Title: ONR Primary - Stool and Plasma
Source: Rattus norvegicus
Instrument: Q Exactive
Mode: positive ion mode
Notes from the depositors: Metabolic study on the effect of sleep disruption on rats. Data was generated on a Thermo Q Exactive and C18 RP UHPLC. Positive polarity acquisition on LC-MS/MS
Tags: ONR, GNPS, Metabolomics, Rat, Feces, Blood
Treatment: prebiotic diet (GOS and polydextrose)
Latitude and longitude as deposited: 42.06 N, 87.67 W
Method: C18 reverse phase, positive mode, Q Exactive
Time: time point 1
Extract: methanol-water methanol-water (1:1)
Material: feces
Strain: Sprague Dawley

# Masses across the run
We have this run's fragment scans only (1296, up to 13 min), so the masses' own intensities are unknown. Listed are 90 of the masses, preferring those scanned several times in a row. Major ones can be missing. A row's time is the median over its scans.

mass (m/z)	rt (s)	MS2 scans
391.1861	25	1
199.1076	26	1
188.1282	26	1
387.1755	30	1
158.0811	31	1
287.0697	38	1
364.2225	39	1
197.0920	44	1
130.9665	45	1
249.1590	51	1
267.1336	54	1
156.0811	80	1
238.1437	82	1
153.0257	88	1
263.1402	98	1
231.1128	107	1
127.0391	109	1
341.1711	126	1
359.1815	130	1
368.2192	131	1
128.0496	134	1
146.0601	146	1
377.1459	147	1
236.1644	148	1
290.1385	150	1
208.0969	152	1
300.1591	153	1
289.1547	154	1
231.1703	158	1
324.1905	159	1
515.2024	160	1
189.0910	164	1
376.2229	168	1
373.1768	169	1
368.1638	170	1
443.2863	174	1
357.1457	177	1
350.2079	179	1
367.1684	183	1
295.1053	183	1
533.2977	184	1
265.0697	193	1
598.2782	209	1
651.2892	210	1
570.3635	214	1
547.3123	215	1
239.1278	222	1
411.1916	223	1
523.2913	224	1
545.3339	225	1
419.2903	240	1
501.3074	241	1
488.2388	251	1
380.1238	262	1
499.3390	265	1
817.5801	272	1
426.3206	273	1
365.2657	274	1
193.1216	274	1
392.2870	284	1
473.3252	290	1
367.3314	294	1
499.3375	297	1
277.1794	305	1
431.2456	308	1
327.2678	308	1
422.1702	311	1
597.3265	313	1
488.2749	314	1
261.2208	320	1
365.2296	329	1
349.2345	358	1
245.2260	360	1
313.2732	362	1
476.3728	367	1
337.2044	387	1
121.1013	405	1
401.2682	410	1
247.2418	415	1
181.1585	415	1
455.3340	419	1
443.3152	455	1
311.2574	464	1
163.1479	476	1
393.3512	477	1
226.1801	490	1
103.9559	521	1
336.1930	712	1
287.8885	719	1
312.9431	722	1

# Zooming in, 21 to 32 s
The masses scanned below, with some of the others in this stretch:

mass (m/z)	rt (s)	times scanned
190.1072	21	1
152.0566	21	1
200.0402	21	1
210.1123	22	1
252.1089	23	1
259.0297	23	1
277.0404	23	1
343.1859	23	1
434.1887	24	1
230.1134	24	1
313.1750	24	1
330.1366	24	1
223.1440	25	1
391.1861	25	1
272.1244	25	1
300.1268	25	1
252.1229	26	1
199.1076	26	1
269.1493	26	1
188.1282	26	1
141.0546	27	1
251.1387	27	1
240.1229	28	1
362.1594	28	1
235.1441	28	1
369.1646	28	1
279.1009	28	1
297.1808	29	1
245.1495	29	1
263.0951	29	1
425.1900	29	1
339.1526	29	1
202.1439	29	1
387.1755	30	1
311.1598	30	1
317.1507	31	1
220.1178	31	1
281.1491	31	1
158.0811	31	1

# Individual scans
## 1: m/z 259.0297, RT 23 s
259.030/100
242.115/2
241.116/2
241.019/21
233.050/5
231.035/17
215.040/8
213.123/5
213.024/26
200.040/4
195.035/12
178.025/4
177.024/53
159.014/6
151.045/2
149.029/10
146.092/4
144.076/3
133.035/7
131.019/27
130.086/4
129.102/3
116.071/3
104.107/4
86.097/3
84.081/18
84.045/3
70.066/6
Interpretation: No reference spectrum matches. Formula: undetermined. Mass differences fit H2O to 241.019, CO to 231.035, CO2 to 215.040, CH2O2 to 213.024.

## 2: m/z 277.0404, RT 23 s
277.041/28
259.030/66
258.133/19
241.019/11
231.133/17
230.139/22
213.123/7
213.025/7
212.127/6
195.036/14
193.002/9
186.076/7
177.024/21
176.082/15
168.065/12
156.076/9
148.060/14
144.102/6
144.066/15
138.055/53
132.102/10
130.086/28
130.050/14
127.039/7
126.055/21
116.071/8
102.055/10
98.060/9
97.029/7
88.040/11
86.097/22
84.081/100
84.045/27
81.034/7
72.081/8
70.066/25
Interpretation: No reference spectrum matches. Candidate ion formulas, none certain: C9H14N2O4PS+, score 0.23. Mass differences fit H2O to 259.030, 2 H2O to 241.019. Small ions: 84.045 C4H6NO+, 72.081 C4H10N+, 70.066 C4H8N+. Possible markers: 84.045 (glutamate or glutamine fragment), 70.066 (proline immonium).

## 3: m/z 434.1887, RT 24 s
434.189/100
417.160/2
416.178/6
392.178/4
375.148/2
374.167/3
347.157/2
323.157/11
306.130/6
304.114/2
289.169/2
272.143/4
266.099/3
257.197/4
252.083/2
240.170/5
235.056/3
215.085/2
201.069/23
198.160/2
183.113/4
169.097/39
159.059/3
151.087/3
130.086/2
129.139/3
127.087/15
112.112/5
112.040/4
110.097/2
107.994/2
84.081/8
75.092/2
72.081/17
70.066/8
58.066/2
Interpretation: C17H32N5O4S2+; most likely C17H31N5O4S2 as [M+H]+. No structure assigned.
Peak formulas, by exact mass:
58.066 C3H8N+
70.066 C4H8N+
72.081 C4H10N+
75.092 C3H11N2+
84.081 C5H10N+
107.994 C2H6NS2+
110.097 C7H12N+
112.040 C5H6NO2+
112.112 C7H14N+
127.087 C6H11N2O+
129.139 C7H17N2+
130.086 C6H12NO2+
151.087 C8H11N2O+
159.059 C6H11N2OS+
169.097 C8H13N2O2+
183.113 C9H15N2O2+
198.160 C10H20N3O+
201.069 C8H13N2O2S+
215.085 C9H15N2O2S+
240.170 C12H22N3O2+
252.083 C8H18N3O2S2+
257.197 C12H25N4O2+
272.143 C12H22N3O2S+
289.169 C12H25N4O2S+
306.130 C12H24N3O2S2+
323.157 C12H27N4O2S2+
347.157 C14H27N4O2S2+
374.167 C15H28N5O2S2+
392.178 C15H30N5O3S2+
416.178 C17H30N5O3S2+
434.189 C17H32N5O4S2+ precursor

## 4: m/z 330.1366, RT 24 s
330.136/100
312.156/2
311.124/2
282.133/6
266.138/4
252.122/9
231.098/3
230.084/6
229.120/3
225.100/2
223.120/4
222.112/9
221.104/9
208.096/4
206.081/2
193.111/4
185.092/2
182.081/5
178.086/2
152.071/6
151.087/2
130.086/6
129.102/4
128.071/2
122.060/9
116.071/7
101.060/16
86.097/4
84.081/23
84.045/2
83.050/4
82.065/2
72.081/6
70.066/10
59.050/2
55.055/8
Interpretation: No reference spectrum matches. Candidate ion formulas, none certain: C15H24NO5S+, score 0.30. Small ions: 151.087 C8H11N2O+, 130.086 C6H12NO2+, 129.102 C6H13N2O+, 128.071 C6H10NO2+, 122.060 C7H8NO+, 116.071 C5H10NO2+, 101.060 C5H9O2+, 86.097 C5H12N+, 84.081 C5H10N+, 84.045 C4H6NO+, 83.050 C5H7O+, 82.065 C5H8N+, 72.081 C4H10N+, 70.066 C4H8N+, 59.050 C3H7O+. Possible markers: 86.097 (leucine or isoleucine immonium), 84.081 (lysine or pipecolate immonium), 70.066 (proline immonium).

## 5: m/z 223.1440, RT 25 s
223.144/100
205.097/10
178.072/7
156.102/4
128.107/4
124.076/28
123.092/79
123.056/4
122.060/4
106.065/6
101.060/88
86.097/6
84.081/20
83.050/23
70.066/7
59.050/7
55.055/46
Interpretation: Best ion formula, uncertain: C12H19N2O2+.
Peak formulas, by exact mass:
55.055 C4H7+
59.050 C3H7O+
70.066 C4H8N+
83.050 C5H7O+
84.081 C5H10N+
86.097 C5H12N+
101.060 C5H9O2+
106.065 C7H8N+
122.060 C7H8NO+
123.056 C6H7N2O+
123.092 C7H11N2+
124.076 C7H10NO+
128.107 C7H14NO+
156.102 C8H14NO2+
223.144 C12H19N2O2+ precursor

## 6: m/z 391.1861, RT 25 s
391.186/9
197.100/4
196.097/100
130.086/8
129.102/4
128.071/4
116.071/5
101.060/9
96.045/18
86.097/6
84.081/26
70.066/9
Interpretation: Best ion formula, uncertain: C20H27N2O6+.
Peak formulas, by exact mass:
70.066 C4H8N+
84.081 C5H10N+
86.097 C5H12N+
96.045 C5H6NO+
101.060 C5H9O2+
116.071 C5H10NO2+
128.071 C6H10NO2+
129.102 C6H13N2O+
130.086 C6H12NO2+
196.097 C10H14NO3+
391.186 C20H27N2O6+ precursor

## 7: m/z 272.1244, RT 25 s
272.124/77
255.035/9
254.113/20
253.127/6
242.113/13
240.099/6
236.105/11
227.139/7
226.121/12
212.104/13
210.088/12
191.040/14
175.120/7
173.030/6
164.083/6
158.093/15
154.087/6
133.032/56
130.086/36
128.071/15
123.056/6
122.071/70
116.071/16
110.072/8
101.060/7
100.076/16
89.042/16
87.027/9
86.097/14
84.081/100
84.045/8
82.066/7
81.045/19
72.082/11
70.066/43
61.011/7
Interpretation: C11H18N3O5+; most likely C11H17N3O5 as [M+H]+. No structure assigned.
Peak formulas, by exact mass:
70.066 C4H8N+
72.082 C4H10N+
81.045 C4H5N2+
82.066 C5H8N+
84.045 C4H6NO+
84.081 C5H10N+
86.097 C5H12N+
100.076 C5H10NO+
101.060 C5H9O2+
110.072 C5H8N3+
116.071 C5H10NO2+
122.071 C6H8N3+
123.056 C6H7N2O+
128.071 C6H10NO2+
130.086 C6H12NO2+
154.087 C8H12NO2+
158.093 C6H12N3O2+
164.083 C8H10N3O+
210.088 C9H12N3O3+
212.104 C9H14N3O3+
240.099 C10H14N3O4+
242.113 C10H16N3O4+
254.113 C11H16N3O4+
272.124 C11H18N3O5+ precursor

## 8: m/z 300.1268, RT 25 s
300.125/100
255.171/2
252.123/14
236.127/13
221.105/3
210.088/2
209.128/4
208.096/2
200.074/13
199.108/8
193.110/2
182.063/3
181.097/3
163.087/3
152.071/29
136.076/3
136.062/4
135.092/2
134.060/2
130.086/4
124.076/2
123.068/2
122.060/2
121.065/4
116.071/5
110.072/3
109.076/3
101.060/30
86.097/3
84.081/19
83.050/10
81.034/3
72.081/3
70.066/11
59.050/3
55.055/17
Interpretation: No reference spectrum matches. Candidate ion formulas, none certain: C14H22NO4S+, score 0.14. Small ions: 136.062 C5H6N5+, 135.092 C8H11N2+, 130.086 C6H12NO2+, 124.076 C7H10NO+, 122.060 C7H8NO+, 116.071 C5H10NO2+, 110.072 C5H8N3+, 109.076 C6H9N2+, 101.060 C5H9O2+, 86.097 C5H12N+, 84.081 C5H10N+, 83.050 C5H7O+, 81.034 C5H5O+, 72.081 C4H10N+, 70.066 C4H8N+. Possible markers: 84.081 (lysine or pipecolate immonium), 70.066 (proline immonium).

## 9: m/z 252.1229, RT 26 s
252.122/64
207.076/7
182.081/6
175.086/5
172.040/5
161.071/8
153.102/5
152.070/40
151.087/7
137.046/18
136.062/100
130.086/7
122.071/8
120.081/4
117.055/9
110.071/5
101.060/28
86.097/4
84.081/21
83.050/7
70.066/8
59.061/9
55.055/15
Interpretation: Composition C13H18NO4+; not identified further.

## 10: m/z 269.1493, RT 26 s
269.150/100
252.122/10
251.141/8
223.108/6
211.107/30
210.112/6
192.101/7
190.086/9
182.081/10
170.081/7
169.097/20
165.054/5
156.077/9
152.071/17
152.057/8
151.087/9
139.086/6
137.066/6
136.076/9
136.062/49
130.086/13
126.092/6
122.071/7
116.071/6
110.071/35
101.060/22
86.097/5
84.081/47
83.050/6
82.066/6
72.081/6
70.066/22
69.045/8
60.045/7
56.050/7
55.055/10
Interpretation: Best ion formula, uncertain: C13H21N2O4+.
Peak formulas, by exact mass:
55.055 C4H7+
56.050 C3H6N+
60.045 C2H6NO+
69.045 C3H5N2+
70.066 C4H8N+
72.081 C4H10N+
82.066 C5H8N+
83.050 C5H7O+
84.081 C5H10N+
86.097 C5H12N+
101.060 C5H9O2+
116.071 C5H10NO2+
126.092 C7H12NO+
130.086 C6H12NO2+
136.076 C8H10NO+
139.086 C7H11N2O+
151.087 C8H11N2O+
152.071 C8H10NO2+
169.097 C8H13N2O2+
170.081 C8H12NO3+
182.081 C9H12NO3+
190.086 C11H12NO2+
210.112 C11H16NO3+
211.107 C10H15N2O3+
223.108 C11H15N2O3+
269.150 C13H21N2O4+ precursor

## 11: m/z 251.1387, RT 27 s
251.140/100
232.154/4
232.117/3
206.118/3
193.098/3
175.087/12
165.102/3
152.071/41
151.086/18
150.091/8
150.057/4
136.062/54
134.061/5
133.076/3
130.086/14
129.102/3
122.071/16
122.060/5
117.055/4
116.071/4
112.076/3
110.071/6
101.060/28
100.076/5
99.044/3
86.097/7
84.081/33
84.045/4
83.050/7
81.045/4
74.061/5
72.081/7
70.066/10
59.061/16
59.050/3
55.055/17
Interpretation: Best ion formula, uncertain: C13H19N2O3+.
Peak formulas, by exact mass:
55.055 C4H7+
59.050 C3H7O+
59.061 C2H7N2+
70.066 C4H8N+
72.081 C4H10N+
74.061 C3H8NO+
81.045 C4H5N2+
83.050 C5H7O+
84.045 C4H6NO+
84.081 C5H10N+
86.097 C5H12N+
99.044 C5H7O2+
100.076 C5H10NO+
101.060 C5H9O2+
112.076 C6H10NO+
116.071 C5H10NO2+
117.055 C5H9O3+
122.060 C7H8NO+
129.102 C6H13N2O+
130.086 C6H12NO2+
133.076 C8H9N2+
134.061 C8H8NO+
150.091 C9H12NO+
151.086 C8H11N2O+
152.071 C8H10NO2+
165.102 C9H13N2O+
175.087 C10H11N2O+
193.098 C10H13N2O2+
206.118 C12H16NO2+
251.140 C13H19N2O3+ precursor

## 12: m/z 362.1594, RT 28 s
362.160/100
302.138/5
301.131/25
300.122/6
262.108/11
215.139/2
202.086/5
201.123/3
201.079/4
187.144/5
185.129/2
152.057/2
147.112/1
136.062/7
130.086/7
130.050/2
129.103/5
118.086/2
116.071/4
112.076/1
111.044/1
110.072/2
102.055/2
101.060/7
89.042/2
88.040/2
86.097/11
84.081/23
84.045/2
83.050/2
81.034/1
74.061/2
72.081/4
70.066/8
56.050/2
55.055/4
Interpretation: Best ion formula, uncertain: C19H24NO6+. A better scan would help confirm this.
Peak formulas, by exact mass:
55.055 C4H7+
56.050 C3H6N+
70.066 C4H8N+
72.081 C4H10N+
74.061 C3H8NO+
81.034 C5H5O+
83.050 C5H7O+
84.045 C4H6NO+
84.081 C5H10N+
86.097 C5H12N+
88.040 C3H6NO2+
101.060 C5H9O2+
102.055 C4H8NO2+
111.044 C6H7O2+
112.076 C6H10NO+
116.071 C5H10NO2+
118.086 C5H12NO2+
130.050 C5H8NO3+
130.086 C6H12NO2+
152.057 C4H10NO5+
201.079 C12H11NO2+•
202.086 C12H12NO2+
262.108 C14H16NO4+
301.131 C17H19NO4+•
362.160 C19H24NO6+ precursor

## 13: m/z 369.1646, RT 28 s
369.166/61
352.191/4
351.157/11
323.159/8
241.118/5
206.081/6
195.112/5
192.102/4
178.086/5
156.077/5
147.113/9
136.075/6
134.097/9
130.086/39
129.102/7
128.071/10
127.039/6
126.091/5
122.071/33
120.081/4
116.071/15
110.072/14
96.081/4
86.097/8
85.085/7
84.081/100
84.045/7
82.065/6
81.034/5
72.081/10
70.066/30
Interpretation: Best ion formula, uncertain: C17H25N2O7+. This spectrum alone may not be enough to confirm it.
Peak formulas, by exact mass:
70.066 C4H8N+
72.081 C4H10N+
81.034 C5H5O+
82.065 C5H8N+
84.045 C4H6NO+
84.081 C5H10N+
86.097 C5H12N+
96.081 C6H10N+
116.071 C5H10NO2+
120.081 C8H10N+
126.091 C7H12NO+
127.039 C6H7O3+
128.071 C6H10NO2+
129.102 C6H13N2O+
130.086 C6H12NO2+
134.097 C9H12N+
136.075 C8H10NO+
147.113 C6H15N2O2+
178.086 C10H12NO2+
192.102 C11H14NO2+
206.081 C11H12NO3+
241.118 C11H17N2O4+
351.157 C17H23N2O6+
369.166 C17H25N2O7+ precursor

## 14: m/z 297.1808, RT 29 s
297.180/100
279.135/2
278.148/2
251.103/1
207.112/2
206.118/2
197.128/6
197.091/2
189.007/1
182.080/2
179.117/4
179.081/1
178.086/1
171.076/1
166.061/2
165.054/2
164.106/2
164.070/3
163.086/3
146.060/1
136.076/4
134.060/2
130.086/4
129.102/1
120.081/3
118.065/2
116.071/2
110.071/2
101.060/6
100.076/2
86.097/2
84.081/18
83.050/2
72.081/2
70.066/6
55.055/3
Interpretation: Best ion formula, uncertain: C15H25N2O4+. This spectrum alone may not be enough to confirm it.
Peak formulas, by exact mass:
55.055 C4H7+
70.066 C4H8N+
72.081 C4H10N+
83.050 C5H7O+
84.081 C5H10N+
86.097 C5H12N+
100.076 C5H10NO+
101.060 C5H9O2+
116.071 C5H10NO2+
118.065 C8H8N+
120.081 C8H10N+
129.102 C6H13N2O+
130.086 C6H12NO2+
134.060 C8H8NO+
136.076 C8H10NO+
146.060 C9H8NO+
163.086 C9H11N2O+
164.070 C9H10NO2+
165.054 C9H9O3+
171.076 C7H11N2O3+
178.086 C10H12NO2+
179.081 C9H11N2O2+
179.117 C10H15N2O+
197.128 C10H17N2O2+
206.118 C12H16NO2+
297.180 C15H25N2O4+ precursor

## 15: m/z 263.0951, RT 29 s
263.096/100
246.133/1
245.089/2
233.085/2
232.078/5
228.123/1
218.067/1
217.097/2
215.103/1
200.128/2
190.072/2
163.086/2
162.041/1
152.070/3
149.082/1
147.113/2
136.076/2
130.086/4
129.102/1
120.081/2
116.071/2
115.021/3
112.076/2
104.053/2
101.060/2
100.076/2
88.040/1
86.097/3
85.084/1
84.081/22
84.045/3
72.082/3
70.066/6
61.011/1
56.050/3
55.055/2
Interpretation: Likely Thiochrome, CC1=C(CCO)SC2=Nc3nc(C)ncc3CN21 (C12H14N4OS, [M+H]+). A better scan would help confirm this.
Peak formulas, by exact mass:
55.055 C4H7+
56.050 C3H6N+
61.011 C2H5S+
70.066 C4H8N+
72.082 C4H10N+
84.045 C4H6NO+
84.081 C5H10N+
100.076 C5H10NO+
104.053 C4H10NS+
112.076 C6H10NO+
115.021 C5H7OS+
120.081 C8H10N+
136.076 C8H10NO+
149.082 C7H9N4+
152.070 C6H8N4O+•
163.086 C9H11N2O+
232.078 C11H12N4S+•
233.085 C11H13N4S+
263.096 C12H15N4OS+ precursor
Ranked candidates for C12H14N4OS [M+H]+:
Thiochrome, CC1=C(CCO)SC2=Nc3nc(C)ncc3CN21, p=82%
none of these, p=18%

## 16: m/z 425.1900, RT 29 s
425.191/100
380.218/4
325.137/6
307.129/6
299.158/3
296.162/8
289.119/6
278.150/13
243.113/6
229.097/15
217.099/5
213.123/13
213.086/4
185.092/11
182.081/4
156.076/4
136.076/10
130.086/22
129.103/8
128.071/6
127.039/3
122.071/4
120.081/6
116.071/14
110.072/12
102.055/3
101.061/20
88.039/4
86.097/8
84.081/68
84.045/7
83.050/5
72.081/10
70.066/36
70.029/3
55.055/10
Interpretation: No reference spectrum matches. Candidate ion formulas, none certain: C19H26N6NaO4+, score 0.43. Small ions: 136.076 C8H10NO+, 130.086 C6H12NO2+, 129.103 C6H13N2O+, 128.071 C6H10NO2+, 127.039 C6H7O3+, 122.071 C6H8N3+, 120.081 C8H10N+, 116.071 C5H10NO2+, 110.072 C5H8N3+, 101.061 C5H9O2+, 88.039 C3H6NO2+, 86.097 C5H12N+, 84.081 C5H10N+, 84.045 C4H6NO+, 83.050 C5H7O+, 72.081 C4H10N+, 70.066 C4H8N+. Possible markers: 110.072 (histidine immonium), 84.081 (lysine or pipecolate immonium), 70.066 (proline immonium).

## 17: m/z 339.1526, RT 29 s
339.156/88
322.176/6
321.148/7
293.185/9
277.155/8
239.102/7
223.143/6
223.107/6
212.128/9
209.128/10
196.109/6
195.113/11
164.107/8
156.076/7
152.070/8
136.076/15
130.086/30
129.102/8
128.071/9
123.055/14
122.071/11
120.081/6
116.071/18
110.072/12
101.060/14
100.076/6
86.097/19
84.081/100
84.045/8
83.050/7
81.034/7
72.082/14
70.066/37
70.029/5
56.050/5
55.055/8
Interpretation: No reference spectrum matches. Formula: undetermined. Small ions: 156.076 C6H10N3O2+, 136.076 C8H10NO+, 130.086 C6H12NO2+, 129.102 C6H13N2O+, 128.071 C6H10NO2+, 123.055 C6H7N2O+, 122.071 C6H8N3+, 120.081 C8H10N+, 116.071 C5H10NO2+, 110.072 C5H8N3+, 101.060 C5H9O2+, 100.076 C5H10NO+, 86.097 C5H12N+, 84.081 C5H10N+, 84.045 C4H6NO+, 83.050 C5H7O+, 81.034 C5H5O+, 70.066 C4H8N+, 70.029 C3H4NO+. Possible markers: 86.097 (leucine or isoleucine immonium), 84.081 (lysine or pipecolate immonium), 70.066 (proline immonium).

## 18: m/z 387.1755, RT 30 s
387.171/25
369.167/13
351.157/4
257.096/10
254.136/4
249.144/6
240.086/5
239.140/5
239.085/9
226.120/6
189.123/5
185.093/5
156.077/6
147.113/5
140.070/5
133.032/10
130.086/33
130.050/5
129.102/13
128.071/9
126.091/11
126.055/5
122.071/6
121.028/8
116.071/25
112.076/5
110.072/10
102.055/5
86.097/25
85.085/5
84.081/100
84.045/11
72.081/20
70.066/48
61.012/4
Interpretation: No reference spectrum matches. Formula: undetermined. Small ions: 156.077 C6H10N3O2+, 130.086 C6H12NO2+, 130.050 C5H8NO3+, 129.102 C6H13N2O+, 128.071 C6H10NO2+, 126.091 C7H12NO+, 122.071 C6H8N3+, 116.071 C5H10NO2+, 112.076 C6H10NO+, 110.072 C5H8N3+, 86.097 C5H12N+, 84.081 C5H10N+, 84.045 C4H6NO+, 72.081 C4H10N+, 70.066 C4H8N+. Possible markers: 86.097 (leucine or isoleucine immonium), 84.081 (lysine or pipecolate immonium), 70.066 (proline immonium).

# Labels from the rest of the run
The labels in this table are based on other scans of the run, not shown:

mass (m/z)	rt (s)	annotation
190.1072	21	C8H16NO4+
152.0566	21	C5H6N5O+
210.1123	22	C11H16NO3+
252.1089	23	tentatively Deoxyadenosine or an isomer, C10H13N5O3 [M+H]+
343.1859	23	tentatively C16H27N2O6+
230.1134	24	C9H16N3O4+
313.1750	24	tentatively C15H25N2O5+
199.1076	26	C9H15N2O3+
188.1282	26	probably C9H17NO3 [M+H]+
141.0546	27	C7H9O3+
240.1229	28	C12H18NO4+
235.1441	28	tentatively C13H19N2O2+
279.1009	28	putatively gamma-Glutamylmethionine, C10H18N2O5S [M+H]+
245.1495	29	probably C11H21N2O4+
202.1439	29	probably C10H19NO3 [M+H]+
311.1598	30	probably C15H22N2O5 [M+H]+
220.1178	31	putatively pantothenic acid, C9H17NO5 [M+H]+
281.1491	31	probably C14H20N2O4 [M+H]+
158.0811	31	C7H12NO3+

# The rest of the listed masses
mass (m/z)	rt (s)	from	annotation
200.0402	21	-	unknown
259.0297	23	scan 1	unknown
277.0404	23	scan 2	unknown
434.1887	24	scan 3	probably C17H31N5O4S2 [M+H]+
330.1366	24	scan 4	unknown
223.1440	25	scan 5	tentatively C12H19N2O2+
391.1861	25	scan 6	tentatively C20H27N2O6+
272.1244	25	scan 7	probably C11H17N3O5 [M+H]+
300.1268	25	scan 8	unknown
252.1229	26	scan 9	probably C13H18NO4+
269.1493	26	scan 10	tentatively C13H21N2O4+
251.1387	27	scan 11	tentatively C13H19N2O3+
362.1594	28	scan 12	tentatively C19H24NO6+
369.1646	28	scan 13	tentatively C17H25N2O7+
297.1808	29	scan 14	tentatively C15H25N2O4+
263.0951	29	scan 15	likely Thiochrome, C12H14N4OS [M+H]+
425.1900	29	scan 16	unknown
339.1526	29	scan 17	unknown
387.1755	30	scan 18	unknown
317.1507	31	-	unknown